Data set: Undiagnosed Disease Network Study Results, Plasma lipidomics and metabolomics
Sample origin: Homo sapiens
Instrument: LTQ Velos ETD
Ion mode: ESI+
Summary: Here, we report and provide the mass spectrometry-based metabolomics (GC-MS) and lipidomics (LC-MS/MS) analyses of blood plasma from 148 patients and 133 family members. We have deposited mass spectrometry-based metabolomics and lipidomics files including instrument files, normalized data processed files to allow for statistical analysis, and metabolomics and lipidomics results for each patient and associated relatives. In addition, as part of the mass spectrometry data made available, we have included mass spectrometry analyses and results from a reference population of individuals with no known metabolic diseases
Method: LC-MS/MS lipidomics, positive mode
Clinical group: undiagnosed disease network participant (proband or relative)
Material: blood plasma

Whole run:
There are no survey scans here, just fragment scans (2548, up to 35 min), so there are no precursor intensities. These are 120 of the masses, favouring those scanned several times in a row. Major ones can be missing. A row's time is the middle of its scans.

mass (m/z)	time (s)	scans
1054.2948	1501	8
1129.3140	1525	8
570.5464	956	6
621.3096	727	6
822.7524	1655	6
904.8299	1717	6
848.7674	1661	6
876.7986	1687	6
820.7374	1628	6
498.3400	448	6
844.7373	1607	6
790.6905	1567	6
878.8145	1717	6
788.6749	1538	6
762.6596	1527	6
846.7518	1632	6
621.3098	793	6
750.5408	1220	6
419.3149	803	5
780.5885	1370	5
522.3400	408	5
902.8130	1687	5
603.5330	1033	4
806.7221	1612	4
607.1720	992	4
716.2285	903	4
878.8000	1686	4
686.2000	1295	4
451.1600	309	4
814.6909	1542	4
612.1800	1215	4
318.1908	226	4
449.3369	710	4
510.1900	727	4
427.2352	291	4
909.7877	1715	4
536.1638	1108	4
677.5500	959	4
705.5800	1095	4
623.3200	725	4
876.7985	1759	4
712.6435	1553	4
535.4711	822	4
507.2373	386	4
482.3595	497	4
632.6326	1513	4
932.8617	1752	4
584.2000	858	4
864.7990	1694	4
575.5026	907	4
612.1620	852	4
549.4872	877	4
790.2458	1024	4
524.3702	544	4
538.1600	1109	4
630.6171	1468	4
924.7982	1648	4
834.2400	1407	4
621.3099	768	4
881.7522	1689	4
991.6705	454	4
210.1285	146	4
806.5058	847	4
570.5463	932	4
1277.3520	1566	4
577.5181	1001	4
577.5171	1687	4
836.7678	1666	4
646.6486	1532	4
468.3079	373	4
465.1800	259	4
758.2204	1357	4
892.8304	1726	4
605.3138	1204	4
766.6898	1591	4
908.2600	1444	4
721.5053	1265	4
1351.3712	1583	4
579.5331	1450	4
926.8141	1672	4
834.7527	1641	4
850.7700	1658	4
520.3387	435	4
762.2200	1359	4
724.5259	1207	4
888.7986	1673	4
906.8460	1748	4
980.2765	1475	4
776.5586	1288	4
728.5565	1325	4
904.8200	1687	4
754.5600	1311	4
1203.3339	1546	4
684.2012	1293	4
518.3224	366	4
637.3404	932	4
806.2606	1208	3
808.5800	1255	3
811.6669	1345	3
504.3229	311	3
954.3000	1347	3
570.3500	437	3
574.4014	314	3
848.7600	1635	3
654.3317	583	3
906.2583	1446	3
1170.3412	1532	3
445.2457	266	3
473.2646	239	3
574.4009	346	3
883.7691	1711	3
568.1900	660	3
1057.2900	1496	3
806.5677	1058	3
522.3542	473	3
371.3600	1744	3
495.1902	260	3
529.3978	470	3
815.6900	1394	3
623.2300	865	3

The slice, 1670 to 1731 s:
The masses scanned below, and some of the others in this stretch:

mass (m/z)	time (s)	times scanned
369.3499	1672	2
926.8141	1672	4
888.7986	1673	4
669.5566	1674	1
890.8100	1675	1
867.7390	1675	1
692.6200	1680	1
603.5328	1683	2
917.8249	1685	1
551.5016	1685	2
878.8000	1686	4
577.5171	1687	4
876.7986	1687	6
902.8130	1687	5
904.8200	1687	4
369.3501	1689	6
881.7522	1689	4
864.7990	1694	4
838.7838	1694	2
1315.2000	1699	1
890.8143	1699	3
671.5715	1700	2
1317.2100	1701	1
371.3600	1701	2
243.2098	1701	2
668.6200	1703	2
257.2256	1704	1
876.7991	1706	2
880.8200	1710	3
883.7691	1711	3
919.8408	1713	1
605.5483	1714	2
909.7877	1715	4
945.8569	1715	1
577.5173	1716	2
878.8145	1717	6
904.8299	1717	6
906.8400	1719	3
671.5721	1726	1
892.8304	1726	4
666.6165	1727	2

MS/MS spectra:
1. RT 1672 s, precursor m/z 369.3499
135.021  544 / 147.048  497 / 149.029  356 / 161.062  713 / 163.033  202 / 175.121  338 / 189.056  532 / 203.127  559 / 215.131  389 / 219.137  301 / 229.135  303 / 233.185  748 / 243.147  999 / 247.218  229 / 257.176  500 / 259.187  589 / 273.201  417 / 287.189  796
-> Ion formula C27H45+; adduct and structure open. This scan alone may not settle the call. Some main peaks are unassigned, so the spectrum may be mixed.

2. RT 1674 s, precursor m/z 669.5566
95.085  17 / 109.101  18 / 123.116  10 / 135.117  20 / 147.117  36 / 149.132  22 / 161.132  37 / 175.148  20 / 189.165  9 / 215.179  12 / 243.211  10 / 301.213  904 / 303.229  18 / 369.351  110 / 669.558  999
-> A weak lead: CE 18:3, C45H74O2, [M+Na]+.
Annotated peaks:
  161.132 C12H17+
  301.213 C18H30NaO2+
  369.351 C27H45+
  669.558 C45H74NaO2+ precursor

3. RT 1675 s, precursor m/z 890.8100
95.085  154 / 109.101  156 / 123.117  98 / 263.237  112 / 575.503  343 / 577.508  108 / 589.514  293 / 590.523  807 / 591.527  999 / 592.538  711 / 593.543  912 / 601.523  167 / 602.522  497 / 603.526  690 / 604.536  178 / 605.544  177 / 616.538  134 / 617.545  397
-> Ion formula probably C56H106NO6+. What was isolated is the M+2 isotope of that ion.

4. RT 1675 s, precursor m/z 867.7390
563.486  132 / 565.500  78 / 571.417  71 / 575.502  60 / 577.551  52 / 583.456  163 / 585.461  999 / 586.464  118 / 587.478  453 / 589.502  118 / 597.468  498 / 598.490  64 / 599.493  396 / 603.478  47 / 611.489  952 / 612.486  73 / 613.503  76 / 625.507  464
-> Ion formula C54H100NaO6+; adduct and structure open. This scan alone may not settle the call. Some main peaks are unassigned, so the spectrum may be mixed.

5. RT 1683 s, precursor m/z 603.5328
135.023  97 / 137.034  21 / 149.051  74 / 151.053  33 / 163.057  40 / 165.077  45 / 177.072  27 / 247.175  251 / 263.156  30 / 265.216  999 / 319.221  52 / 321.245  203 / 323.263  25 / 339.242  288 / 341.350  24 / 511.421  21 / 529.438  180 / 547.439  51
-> Ion formula probably C39H71O4+. This scan alone may not settle the call.
Annotated peaks:
  265.216 C17H29O2+

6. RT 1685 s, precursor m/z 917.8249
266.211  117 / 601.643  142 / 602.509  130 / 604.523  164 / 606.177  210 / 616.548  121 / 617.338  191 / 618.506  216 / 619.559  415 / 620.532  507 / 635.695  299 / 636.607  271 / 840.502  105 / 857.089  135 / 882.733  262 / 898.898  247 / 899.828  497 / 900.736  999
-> Ion formula probably C57H109N2O6+. This scan alone may not settle the call.

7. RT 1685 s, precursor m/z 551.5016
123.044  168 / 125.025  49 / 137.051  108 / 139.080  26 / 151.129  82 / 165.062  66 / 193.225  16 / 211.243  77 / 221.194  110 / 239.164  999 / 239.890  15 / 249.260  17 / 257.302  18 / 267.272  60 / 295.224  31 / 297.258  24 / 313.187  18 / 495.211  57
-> Ion formula C35H67O4+; adduct and structure open. This scan alone may not settle the call.
Annotated peaks:
  123.044 C7H7O2+
  239.164 C14H23O3+

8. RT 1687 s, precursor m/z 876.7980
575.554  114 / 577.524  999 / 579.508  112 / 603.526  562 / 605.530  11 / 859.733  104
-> Ion formula probably C55H106NO6+.

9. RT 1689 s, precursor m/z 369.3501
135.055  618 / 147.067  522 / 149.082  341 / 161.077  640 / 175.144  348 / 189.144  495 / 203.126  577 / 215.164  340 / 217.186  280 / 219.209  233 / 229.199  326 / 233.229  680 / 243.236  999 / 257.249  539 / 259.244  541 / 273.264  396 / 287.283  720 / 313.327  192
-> Ion formula C27H45+; adduct and structure open. This scan alone may not settle the call. Some main peaks are unassigned, so the spectrum may be mixed.

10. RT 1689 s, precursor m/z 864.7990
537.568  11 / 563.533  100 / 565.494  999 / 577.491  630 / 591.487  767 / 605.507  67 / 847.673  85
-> Ion formula C54H106NO6+; adduct and structure open. This scan alone may not settle the call. Some main peaks are unassigned, so the spectrum may be mixed.

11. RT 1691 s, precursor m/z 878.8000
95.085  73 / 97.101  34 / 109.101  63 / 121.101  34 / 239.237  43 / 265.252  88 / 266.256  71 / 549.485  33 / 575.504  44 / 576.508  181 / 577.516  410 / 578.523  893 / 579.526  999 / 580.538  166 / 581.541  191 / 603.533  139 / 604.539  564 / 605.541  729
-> By mass alone: 109.101 C8H13+, 95.085 C7H11+. No formula scored well. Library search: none.

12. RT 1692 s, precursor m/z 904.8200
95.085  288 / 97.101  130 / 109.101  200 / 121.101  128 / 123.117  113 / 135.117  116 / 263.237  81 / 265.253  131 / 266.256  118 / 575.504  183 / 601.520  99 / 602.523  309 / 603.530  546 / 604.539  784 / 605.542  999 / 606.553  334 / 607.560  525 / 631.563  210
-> Ion formula C57H108NO6+; adduct and structure open. What was isolated is the M+2 isotope of that ion.

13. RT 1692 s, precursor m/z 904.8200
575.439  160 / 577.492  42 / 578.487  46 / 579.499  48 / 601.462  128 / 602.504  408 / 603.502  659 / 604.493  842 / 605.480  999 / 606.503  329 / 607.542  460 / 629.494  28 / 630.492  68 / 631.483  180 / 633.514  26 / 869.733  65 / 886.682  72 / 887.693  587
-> Ion formula probably C57H108NO6+. What was isolated is the M+2 isotope of that ion.

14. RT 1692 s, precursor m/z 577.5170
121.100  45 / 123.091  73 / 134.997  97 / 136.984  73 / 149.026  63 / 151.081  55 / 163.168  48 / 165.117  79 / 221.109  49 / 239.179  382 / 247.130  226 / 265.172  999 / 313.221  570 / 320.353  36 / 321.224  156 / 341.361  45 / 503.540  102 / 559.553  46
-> Ion formula probably C37H69O4+. This scan alone may not settle the call. Some main peaks are unassigned, so the spectrum may be mixed.

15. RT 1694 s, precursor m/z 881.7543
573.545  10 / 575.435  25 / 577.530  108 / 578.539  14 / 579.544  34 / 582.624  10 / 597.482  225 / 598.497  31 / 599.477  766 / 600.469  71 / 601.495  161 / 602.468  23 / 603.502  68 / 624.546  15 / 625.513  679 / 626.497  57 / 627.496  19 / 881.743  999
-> Ion formula C55H102NaO6+; adduct and structure open. Another ion of the same compound would help confirm this.

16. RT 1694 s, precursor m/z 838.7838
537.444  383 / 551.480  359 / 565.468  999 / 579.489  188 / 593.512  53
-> Ion formula C52H104NO6+; adduct and structure open. Some main peaks are unassigned, so the spectrum may be mixed.

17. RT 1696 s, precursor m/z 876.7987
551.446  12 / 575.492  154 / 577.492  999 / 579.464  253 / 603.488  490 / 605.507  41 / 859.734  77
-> Ion formula probably C55H106NO6+. This scan alone may not settle the call. Some main peaks are unassigned, so the spectrum may be mixed.

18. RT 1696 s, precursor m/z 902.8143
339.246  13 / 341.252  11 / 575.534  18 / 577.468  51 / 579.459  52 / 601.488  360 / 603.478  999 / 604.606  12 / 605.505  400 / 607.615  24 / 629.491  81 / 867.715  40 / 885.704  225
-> Ion formula C57H108NO6+; adduct and structure open. This scan alone may not settle the call. Some main peaks are unassigned, so the spectrum may be mixed.

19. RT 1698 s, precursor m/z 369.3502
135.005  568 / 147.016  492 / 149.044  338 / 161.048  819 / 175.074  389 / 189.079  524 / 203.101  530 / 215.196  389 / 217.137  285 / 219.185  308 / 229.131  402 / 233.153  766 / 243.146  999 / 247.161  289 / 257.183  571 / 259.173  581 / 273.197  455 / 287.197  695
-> Ion formula C27H45+; adduct and structure open. This scan alone may not settle the call. Some main peaks are unassigned, so the spectrum may be mixed.

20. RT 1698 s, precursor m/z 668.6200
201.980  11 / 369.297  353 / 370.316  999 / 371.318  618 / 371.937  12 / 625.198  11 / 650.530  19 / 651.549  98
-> Ion formula probably C41H82NO5+. This scan alone may not settle the call. Some main peaks are unassigned, so the spectrum may be mixed.

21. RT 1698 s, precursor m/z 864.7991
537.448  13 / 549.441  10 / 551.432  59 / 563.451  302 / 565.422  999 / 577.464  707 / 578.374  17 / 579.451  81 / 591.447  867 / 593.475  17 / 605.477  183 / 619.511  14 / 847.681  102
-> Ion formula C54H106NO6+; adduct and structure open. This scan alone may not settle the call. Some main peaks are unassigned, so the spectrum may be mixed.

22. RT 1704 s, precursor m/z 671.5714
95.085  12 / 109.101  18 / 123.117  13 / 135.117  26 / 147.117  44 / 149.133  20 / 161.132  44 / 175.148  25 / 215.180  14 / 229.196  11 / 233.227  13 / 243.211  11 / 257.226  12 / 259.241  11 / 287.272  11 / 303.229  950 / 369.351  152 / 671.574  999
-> A weak lead: CE 18:2, C45H76O2, [M+Na]+.
Annotated peaks:
  147.117 C11H15+
  161.132 C12H17+
  303.229 C18H32NaO2+
  369.351 C27H45+
  671.574 C45H76NaO2+ precursor

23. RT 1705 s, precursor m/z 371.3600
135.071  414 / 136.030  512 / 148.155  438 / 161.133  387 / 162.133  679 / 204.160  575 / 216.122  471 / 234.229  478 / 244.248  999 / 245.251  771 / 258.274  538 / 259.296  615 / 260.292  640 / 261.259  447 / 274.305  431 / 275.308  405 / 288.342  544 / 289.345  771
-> By mass alone: 161.133 C12H17+. No formula scored well. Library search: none.

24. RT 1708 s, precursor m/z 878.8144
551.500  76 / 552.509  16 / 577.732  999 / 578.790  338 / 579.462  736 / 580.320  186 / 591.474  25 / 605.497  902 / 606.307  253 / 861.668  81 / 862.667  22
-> Ion formula probably C55H108NO6+. Some main peaks are unassigned, so the spectrum may be mixed.

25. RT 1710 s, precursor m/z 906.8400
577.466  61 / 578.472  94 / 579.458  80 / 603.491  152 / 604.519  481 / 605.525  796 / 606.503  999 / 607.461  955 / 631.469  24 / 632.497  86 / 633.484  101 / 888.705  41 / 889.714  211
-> Ion formula probably C57H110NO6+. What was isolated is the M+2 isotope of that ion.

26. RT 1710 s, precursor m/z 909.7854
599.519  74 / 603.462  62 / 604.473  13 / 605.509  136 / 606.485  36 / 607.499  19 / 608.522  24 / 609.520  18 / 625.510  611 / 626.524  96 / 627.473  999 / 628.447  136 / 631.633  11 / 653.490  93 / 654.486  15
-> Ion formula probably C57H106NaO6+. Another ion of the same compound would help confirm this. Some main peaks are unassigned, so the spectrum may be mixed.

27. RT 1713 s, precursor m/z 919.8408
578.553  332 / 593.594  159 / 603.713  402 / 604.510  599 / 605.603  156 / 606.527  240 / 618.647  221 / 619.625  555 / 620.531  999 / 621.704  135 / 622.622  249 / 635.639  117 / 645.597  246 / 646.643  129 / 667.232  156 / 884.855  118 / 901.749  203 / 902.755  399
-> Ion formula probably C57H111N2O6+. Another ion of the same compound would help confirm this.

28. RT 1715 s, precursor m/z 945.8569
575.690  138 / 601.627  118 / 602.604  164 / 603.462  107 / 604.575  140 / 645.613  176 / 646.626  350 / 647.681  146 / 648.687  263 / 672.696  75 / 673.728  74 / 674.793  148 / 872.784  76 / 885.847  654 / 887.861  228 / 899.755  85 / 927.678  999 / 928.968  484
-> Ion formula C59H113N2O6+; adduct and structure open. Another ion of the same compound would help confirm this.

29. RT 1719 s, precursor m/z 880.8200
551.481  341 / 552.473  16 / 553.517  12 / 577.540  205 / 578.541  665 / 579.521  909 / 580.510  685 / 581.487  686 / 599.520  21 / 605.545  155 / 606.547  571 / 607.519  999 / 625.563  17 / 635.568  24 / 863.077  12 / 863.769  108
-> Ion formula probably C55H108NO6+. What was isolated is the M+2 isotope of that ion.

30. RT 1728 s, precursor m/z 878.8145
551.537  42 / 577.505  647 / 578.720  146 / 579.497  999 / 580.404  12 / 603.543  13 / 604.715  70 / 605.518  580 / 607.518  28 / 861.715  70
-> Ion formula probably C55H108NO6+.
Annotated peaks:
  577.505 C36H67NO4+•
  579.497 C36H67O5+

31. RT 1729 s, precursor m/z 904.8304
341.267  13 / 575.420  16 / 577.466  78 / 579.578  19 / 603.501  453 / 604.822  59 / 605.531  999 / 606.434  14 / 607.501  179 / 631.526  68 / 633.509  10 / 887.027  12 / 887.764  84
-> Ion formula probably C57H110NO6+. Some main peaks are unassigned, so the spectrum may be mixed.

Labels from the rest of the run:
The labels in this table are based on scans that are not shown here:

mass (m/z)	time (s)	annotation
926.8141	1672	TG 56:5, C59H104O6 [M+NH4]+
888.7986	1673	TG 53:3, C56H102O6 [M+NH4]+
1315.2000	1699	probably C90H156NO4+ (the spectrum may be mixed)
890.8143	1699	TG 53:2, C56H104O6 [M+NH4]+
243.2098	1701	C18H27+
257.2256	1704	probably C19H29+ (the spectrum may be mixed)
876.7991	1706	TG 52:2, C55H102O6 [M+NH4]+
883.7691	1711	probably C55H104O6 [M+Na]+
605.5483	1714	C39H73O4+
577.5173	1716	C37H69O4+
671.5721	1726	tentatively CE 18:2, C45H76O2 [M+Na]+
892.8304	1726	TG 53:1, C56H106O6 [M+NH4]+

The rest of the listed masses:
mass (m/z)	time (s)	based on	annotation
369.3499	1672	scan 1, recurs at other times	probably C27H45+ (the spectrum may be mixed) (perhaps background, or a peak's tail)
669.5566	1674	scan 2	tentatively CE 18:3, C45H74O2 [M+Na]+
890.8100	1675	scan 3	perhaps an isotope peak of C56H106NO6+
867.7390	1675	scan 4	probably C54H100NaO6+ (the spectrum may be mixed)
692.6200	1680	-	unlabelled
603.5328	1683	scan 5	tentatively C39H71O4+
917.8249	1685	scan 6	tentatively C57H109N2O6+
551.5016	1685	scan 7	probably C35H67O4+
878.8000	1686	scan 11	unlabelled
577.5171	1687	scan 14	tentatively C37H69O4+ (the spectrum may be mixed)
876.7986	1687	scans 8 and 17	tentatively C55H106NO6+
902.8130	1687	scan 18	probably C57H108NO6+ (the spectrum may be mixed)
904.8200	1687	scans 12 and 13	perhaps an isotope peak of C57H108NO6+
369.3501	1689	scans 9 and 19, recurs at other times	probably C27H45+ (the spectrum may be mixed) (perhaps background, or a peak's tail)
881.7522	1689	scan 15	probably C55H102NaO6+
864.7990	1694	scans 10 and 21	probably C54H106NO6+ (the spectrum may be mixed)
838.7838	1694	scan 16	probably C52H104NO6+ (the spectrum may be mixed)
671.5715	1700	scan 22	tentatively CE 18:2, C45H76O2 [M+Na]+
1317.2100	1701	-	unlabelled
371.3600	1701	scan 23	unlabelled
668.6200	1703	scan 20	tentatively C41H82NO5+ (the spectrum may be mixed)
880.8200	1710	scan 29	perhaps an isotope peak of C55H108NO6+
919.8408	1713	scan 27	tentatively C57H111N2O6+
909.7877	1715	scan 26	tentatively C57H106NaO6+ (the spectrum may be mixed)
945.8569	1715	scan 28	probably C59H113N2O6+
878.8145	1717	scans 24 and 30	tentatively C55H108NO6+ (the spectrum may be mixed)
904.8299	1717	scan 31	tentatively C57H110NO6+ (the spectrum may be mixed)
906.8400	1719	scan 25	perhaps an isotope peak of C57H110NO6+
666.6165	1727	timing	probably [M+NH4]+ of the molecule that gives 671.5721 (tentatively CE 18:2)

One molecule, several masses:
- At 1726 s, 2 masses probably come from one molecule, tentatively CE 18:2 (C45H76O2): 671.5721 [M+Na]+ and 666.6165 [M+NH4]+.